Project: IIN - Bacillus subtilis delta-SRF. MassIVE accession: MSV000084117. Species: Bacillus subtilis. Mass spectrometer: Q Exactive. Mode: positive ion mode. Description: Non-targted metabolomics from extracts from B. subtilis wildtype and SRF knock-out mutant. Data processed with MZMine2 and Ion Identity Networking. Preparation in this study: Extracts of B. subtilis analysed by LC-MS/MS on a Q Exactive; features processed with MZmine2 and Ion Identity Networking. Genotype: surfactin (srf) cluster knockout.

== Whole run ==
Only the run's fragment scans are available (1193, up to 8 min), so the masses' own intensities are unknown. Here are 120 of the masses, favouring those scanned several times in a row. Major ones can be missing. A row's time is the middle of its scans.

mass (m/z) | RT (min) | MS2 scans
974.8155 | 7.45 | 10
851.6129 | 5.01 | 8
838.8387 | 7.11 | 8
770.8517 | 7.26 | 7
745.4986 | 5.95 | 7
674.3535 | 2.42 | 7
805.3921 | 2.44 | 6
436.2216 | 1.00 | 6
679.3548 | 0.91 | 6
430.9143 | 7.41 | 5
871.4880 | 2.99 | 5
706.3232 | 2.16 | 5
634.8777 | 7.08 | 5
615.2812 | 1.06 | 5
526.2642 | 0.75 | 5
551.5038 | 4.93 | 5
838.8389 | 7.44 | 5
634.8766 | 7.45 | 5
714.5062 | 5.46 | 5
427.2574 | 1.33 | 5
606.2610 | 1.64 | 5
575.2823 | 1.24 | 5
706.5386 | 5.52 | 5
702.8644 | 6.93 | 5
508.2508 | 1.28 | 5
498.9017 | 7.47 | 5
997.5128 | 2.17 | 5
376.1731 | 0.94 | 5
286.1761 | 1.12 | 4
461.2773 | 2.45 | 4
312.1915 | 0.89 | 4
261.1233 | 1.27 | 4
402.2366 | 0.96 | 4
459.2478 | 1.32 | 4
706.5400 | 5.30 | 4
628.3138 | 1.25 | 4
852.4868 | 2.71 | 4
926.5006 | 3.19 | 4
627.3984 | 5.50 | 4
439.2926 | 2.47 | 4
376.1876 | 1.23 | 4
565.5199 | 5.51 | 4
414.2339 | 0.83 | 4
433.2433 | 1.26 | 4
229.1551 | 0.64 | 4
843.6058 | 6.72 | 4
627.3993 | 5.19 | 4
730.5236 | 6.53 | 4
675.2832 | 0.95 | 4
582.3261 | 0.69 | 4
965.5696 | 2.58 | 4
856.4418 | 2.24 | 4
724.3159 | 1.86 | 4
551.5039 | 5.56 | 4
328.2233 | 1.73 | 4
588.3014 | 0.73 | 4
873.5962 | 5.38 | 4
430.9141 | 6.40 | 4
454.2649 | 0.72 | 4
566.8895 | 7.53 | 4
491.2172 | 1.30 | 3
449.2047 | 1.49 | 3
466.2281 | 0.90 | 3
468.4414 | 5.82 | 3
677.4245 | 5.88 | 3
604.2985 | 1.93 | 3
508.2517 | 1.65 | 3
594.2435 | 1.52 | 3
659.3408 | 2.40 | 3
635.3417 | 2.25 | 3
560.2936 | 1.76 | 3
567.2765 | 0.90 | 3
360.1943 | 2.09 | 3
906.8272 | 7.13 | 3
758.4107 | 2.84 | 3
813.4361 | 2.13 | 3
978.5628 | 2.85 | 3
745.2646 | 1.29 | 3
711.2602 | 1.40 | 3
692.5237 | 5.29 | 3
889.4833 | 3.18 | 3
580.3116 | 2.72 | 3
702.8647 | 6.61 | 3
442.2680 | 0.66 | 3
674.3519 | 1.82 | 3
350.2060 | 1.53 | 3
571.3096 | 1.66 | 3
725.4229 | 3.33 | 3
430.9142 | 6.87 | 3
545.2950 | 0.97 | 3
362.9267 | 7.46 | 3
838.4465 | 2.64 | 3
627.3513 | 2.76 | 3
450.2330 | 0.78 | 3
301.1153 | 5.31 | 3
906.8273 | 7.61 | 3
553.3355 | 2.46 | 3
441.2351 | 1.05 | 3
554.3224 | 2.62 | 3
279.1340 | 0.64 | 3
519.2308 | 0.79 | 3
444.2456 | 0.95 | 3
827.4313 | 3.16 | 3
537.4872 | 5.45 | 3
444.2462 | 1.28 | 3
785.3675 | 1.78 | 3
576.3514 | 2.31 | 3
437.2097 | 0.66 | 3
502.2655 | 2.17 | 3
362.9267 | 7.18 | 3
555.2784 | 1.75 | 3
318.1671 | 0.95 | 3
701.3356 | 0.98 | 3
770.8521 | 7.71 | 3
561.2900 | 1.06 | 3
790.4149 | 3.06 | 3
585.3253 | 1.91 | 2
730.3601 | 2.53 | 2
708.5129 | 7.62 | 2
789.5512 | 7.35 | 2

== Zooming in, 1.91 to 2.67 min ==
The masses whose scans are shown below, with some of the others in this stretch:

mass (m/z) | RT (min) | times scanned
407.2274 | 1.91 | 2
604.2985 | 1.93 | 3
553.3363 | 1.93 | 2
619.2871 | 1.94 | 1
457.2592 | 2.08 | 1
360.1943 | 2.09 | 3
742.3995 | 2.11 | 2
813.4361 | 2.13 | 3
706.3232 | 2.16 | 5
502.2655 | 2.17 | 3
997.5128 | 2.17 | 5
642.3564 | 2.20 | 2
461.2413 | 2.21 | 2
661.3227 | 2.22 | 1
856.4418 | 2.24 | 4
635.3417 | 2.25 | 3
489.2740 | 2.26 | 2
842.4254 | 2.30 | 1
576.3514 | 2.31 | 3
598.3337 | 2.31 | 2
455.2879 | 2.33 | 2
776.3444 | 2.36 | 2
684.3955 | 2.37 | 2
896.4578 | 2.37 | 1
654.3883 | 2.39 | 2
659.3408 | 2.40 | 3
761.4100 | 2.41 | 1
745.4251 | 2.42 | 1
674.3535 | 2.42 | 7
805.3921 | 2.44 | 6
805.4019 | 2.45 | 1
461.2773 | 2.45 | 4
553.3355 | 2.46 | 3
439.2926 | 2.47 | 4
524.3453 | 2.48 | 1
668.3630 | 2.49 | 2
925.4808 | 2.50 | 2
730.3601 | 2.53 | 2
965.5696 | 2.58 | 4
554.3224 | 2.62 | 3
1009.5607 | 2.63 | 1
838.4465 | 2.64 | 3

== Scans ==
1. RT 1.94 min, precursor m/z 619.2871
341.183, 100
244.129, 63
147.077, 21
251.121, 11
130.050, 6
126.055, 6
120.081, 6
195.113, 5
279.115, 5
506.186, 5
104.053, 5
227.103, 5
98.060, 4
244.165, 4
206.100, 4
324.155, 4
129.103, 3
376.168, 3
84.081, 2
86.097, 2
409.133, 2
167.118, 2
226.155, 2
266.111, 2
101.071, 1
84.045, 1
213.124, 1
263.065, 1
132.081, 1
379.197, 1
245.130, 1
Fragments with one fitting formula: 147.077 C5H11N2O3+, 130.050 C5H8NO3+, 126.055 C6H8NO2+, 120.081 C8H10N+.

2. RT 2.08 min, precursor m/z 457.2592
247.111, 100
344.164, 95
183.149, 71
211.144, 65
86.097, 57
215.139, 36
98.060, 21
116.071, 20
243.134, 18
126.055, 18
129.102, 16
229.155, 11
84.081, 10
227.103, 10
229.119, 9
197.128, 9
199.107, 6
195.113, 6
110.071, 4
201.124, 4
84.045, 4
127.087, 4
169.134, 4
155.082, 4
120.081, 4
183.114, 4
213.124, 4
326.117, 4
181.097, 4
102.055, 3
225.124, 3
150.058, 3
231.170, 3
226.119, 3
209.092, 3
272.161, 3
Fragments with one fitting formula: 116.071 C5H10NO2+, 98.060 C5H8NO+, 86.097 C5H12N+, 84.081 C5H10N+.

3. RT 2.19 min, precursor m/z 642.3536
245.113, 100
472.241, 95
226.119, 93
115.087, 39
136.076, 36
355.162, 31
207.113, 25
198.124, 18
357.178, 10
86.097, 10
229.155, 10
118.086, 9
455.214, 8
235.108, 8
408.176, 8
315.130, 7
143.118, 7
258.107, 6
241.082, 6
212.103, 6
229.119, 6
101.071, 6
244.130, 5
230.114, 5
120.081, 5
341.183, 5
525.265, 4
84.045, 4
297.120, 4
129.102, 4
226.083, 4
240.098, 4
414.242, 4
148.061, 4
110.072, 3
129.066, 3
Fragments with one fitting formula: 143.118 C7H15N2O+, 136.076 C8H10NO+, 118.086 C5H12NO2+, 115.087 C5H11N2O+, 101.071 C4H9N2O+, 86.097 C5H12N+.

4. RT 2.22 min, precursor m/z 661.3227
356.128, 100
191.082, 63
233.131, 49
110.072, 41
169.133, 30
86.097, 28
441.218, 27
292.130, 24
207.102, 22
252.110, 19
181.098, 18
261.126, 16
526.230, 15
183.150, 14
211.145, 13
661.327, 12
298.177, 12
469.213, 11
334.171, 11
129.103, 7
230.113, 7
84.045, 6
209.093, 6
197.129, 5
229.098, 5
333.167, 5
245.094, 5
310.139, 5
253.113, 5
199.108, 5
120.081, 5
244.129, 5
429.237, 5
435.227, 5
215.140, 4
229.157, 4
Fragments with one fitting formula: 129.103 C6H13N2O+, 110.072 C5H8N3+, 86.097 C5H12N+, 84.045 C4H6NO+.

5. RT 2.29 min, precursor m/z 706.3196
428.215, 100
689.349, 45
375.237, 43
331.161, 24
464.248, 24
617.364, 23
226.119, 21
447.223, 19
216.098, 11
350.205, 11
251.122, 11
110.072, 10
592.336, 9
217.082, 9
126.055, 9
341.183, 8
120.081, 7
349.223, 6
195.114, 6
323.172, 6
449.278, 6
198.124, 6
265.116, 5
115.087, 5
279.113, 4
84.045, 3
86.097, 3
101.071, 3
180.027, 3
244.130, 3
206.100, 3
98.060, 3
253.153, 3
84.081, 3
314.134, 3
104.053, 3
Fragments with one fitting formula: 126.055 C6H8NO2+, 120.081 C8H10N+, 115.087 C5H11N2O+, 110.072 C5H8N3+.

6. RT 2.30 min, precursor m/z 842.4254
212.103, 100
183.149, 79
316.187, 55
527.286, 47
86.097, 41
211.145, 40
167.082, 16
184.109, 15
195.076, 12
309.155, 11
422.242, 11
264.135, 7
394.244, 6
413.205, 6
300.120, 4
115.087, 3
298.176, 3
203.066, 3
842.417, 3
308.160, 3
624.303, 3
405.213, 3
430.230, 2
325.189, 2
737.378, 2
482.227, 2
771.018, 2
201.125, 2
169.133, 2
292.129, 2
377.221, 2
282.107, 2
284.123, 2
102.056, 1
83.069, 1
Tentative composition C36H60N9O14+.
Peak assignments:
- 86.097 C5H12N+
- 167.082 C8H11N2O2+
- 183.149 C10H19N2O+
- 184.109 C8H14N3O2+
- 195.076 C9H11N2O3+
- 211.145 C11H19N2O2+
- 212.103 C9H14N3O3+
- 264.135 C13H18N3O3+
- 316.187 C14H26N3O5+
- 842.417 C36H60N9O14+ precursor

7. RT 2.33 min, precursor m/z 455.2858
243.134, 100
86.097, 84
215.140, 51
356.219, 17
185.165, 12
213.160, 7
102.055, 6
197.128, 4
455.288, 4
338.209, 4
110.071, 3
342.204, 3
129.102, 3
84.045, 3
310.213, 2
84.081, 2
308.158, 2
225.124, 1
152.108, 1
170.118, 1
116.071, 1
Likely formula C22H38N4O6 ([M+H]+, ion C22H39N4O6+). Likely class: Carboxylic acids and derivatives.
Peak assignments:
- 86.097 C5H12N+
- 102.055 C4H8NO2+
- 185.165 C10H21N2O+
- 197.128 C10H17N2O2+
- 213.160 C11H21N2O2+
- 215.140 C10H19N2O3+
- 243.134 C11H19N2O4+
- 356.219 C17H30N3O5+ loss of C5H9NO
- 455.288 C22H39N4O6+ precursor
Ranked candidates for C22H38N4O6 [M+H]+:
- CCC(C)C1NC(=O)C(CCC(=O)O)NC(=O)C(C(C)CC)NC(=O)C(C(C)C)NC1=O (in silico) (0.05)
- CCC(C)C1NC(=O)C(CCC(=O)O)NC(=O)C(C(C)C)NC(=O)C(C(C)CC)NC1=O (in silico) (0.03)
- CCC(C)C1NC(=O)C(CCC(=O)O)NC(=O)C(CC(C)C)NC(=O)C(C(C)C)NC1=O (in silico) (0.03)
- not listed (0.89)

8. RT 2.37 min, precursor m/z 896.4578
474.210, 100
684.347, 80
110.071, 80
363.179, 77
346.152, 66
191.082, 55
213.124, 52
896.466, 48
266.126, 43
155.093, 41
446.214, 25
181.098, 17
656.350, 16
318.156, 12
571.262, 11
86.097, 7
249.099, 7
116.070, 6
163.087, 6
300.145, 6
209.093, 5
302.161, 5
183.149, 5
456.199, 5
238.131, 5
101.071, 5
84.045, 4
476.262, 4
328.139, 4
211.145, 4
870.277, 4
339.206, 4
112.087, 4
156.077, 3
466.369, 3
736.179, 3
Tentative composition C42H62N11O11+.
Peak assignments:
- 84.045 C4H6NO+
- 86.097 C5H12N+
- 101.071 C4H9N2O+
- 110.071 C5H8N3+
- 116.070 C5H10NO2+
- 155.093 C6H11N4O+
- 163.087 C9H11N2O+
- 181.098 C9H13N2O2+
- 183.149 C10H19N2O+
- 191.082 C10H11N2O2+
- 209.093 C10H13N2O3+
- 213.124 C10H17N2O3+
- 238.131 C10H16N5O2+
- 249.099 C11H13N4O3+
- 266.126 C11H16N5O3+
- 896.466 C42H62N11O11+ precursor

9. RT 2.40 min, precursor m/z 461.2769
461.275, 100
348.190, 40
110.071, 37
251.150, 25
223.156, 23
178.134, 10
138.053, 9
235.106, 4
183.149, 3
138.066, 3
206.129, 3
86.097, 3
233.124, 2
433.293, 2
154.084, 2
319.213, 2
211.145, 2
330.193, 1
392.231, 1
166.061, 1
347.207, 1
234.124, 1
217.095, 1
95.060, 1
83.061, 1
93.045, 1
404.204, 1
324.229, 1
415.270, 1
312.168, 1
Fragments with one fitting formula: 138.066 C6H8N3O+, 110.071 C5H8N3+, 86.097 C5H12N+.

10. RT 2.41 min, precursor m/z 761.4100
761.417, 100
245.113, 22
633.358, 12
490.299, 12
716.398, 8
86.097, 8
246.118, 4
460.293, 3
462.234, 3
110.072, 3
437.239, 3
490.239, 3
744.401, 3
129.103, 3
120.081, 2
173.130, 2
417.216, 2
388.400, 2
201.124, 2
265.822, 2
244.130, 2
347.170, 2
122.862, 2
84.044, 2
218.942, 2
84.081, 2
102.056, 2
Fragments with one fitting formula: 129.103 C6H13N2O+, 120.081 C8H10N+, 86.097 C5H12N+, 84.081 C5H10N+, 84.044 C4H6NO+.

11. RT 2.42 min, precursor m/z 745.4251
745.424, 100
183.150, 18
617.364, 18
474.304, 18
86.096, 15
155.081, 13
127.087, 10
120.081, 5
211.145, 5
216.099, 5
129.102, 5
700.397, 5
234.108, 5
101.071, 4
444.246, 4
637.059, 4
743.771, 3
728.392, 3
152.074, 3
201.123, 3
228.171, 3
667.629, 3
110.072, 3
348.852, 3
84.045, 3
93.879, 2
Likely formula C34H58N8O9 ([M+Na]+, ion C34H58N8NaO9+). Another ion of the same compound would help confirm this.
Peak assignments:
- 84.045 C4H6NO+
- 86.096 C5H12N+
- 101.071 C4H9N2O+
- 110.072 C5H8N3+
- 120.081 C8H10N+
- 127.087 C6H11N2O+
- 129.102 C6H13N2O+
- 155.081 C7H11N2O2+
- 183.150 C10H19N2O+
- 201.123 C9H17N2O3+
- 211.145 C11H19N2O2+
- 228.171 C11H22N3O2+
- 745.424 C34H58N8NaO9+ precursor

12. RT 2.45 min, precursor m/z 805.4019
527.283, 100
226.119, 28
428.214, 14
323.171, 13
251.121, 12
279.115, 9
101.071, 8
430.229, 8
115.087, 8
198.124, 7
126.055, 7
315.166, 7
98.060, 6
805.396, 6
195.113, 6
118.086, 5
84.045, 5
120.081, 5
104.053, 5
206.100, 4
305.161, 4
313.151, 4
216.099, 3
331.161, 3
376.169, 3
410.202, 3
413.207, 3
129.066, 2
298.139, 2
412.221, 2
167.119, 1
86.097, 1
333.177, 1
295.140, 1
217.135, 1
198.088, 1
Fragments with one fitting formula: 126.055 C6H8NO2+, 118.086 C5H12NO2+, 115.087 C5H11N2O+, 101.071 C4H9N2O+, 98.060 C5H8NO+.

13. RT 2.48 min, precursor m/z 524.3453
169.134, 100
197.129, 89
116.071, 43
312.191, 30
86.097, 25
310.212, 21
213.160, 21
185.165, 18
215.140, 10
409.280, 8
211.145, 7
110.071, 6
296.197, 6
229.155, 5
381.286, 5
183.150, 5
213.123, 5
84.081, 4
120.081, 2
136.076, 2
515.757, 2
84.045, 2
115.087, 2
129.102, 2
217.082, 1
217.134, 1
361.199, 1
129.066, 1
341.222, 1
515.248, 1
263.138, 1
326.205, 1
[M+H]+ of C26H45N5O6; a weak lead is CC(C)CC(NC(=O)C(N)C(C)C)C(=O)N1CCCC1C(=O)NC(C(=O)N1CCCC1C(=O)O)C(C)C or something close to it.
Peak assignments:
- 86.097 C5H12N+
- 110.071 C5H8N3+
- 116.071 C5H10NO2+
- 169.134 C9H17N2O+
- 183.150 C10H19N2O+
- 185.165 C10H21N2O+
- 197.129 C10H17N2O2+
- 211.145 C11H19N2O2+
- 213.123 C10H17N2O3+
- 213.160 C11H21N2O2+
- 215.140 C10H19N2O3+
- 229.155 C11H21N2O3+
- 296.197 C15H26N3O3+
- 310.212 C16H28N3O3+
- 312.191 C15H26N3O4+
- 381.286 C20H37N4O3+

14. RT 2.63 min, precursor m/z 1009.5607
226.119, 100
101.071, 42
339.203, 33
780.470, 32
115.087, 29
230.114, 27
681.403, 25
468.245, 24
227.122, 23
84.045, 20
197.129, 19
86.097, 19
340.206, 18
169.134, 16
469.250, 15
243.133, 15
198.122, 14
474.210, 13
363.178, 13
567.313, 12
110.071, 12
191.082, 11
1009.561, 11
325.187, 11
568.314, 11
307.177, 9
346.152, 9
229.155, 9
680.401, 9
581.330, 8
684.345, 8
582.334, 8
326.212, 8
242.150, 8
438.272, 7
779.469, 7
Fragments with one fitting formula: 169.134 C9H17N2O+, 115.087 C5H11N2O+, 110.071 C5H8N3+, 101.071 C4H9N2O+, 86.097 C5H12N+, 84.045 C4H6NO+.

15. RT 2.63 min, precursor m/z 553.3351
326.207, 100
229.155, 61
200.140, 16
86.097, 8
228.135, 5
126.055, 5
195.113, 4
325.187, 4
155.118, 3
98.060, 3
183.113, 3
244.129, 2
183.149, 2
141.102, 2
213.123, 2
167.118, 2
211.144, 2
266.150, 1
[M+H]+ of C26H44N6O7; a weak lead is CCC(C)C(NC(=O)C(N)CC(N)=O)C(=O)N1CCCC1C(=O)N1CCCC1C(=O)NC(CC(C)C)C(=O)O or something close to it. Likely class: Polypeptides.
Peak assignments:
- 86.097 C5H12N+
- 126.055 C6H8NO2+
- 200.140 C9H18N3O2+
- 228.135 C10H18N3O3+
- 229.155 C11H21N2O3+
- 326.207 C16H28N3O4+

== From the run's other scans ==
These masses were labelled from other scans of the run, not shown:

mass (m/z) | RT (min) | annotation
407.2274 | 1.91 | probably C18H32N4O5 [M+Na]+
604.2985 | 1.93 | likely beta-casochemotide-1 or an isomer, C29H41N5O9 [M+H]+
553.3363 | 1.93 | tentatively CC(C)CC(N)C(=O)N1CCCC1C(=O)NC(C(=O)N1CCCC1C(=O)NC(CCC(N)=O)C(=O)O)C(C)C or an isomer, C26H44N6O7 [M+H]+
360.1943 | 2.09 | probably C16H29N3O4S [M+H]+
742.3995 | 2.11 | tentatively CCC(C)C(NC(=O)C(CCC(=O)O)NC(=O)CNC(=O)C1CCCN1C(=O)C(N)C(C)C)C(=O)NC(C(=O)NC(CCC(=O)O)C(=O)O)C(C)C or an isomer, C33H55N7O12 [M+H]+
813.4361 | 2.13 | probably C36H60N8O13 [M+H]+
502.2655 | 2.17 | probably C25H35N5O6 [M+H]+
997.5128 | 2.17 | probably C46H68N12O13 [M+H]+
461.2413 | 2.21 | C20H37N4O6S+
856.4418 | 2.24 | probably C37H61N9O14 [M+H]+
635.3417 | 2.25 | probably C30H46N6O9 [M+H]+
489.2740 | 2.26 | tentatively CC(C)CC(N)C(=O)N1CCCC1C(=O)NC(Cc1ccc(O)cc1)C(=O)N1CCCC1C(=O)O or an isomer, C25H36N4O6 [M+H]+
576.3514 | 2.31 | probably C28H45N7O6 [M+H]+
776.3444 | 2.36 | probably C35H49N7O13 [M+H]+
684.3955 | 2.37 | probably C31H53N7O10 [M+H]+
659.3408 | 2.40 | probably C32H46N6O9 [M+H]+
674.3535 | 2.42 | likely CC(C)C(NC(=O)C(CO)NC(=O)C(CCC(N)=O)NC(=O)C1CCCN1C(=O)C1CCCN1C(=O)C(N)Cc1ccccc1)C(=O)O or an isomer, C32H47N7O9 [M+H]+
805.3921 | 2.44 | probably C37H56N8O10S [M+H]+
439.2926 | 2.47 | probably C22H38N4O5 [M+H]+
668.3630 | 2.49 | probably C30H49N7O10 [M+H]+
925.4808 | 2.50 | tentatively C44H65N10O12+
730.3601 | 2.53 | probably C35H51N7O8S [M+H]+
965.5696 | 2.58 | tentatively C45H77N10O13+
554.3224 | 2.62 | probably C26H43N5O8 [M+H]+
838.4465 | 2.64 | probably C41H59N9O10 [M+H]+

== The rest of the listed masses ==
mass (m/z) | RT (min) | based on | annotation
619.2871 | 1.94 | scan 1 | no label
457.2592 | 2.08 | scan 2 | no label
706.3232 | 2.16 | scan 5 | no label
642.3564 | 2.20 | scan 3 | no label
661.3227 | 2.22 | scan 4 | no label
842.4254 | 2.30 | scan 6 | tentatively C36H60N9O14+
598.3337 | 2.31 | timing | probably [M+Na]+ of the molecule that gives 576.3514 (C28H45N7O6)
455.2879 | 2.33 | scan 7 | probably C22H38N4O6 [M+H]+
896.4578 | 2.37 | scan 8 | tentatively C42H62N11O11+
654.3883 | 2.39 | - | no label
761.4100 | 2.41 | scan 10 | no label
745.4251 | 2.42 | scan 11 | probably C34H58N8O9 [M+Na]+
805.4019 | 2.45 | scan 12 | no label
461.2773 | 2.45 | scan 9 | no label
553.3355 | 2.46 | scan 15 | tentatively CCC(C)C(NC(=O)C(N)CC(N)=O)C(=O)N1CCCC1C(=O)N1CCCC1C(=O)NC(CC(C)C)C(=O)O or an isomer, C26H44N6O7 [M+H]+
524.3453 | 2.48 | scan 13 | tentatively CC(C)CC(NC(=O)C(N)C(C)C)C(=O)N1CCCC1C(=O)NC(C(=O)N1CCCC1C(=O)O)C(C)C or an isomer, C26H45N5O6 [M+H]+
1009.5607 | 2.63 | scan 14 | no label

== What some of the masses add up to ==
- At 2.31 min, 2 masses probably come from one molecule, C28H45N7O6: 576.3514 [M+H]+ and 598.3337 [M+Na]+.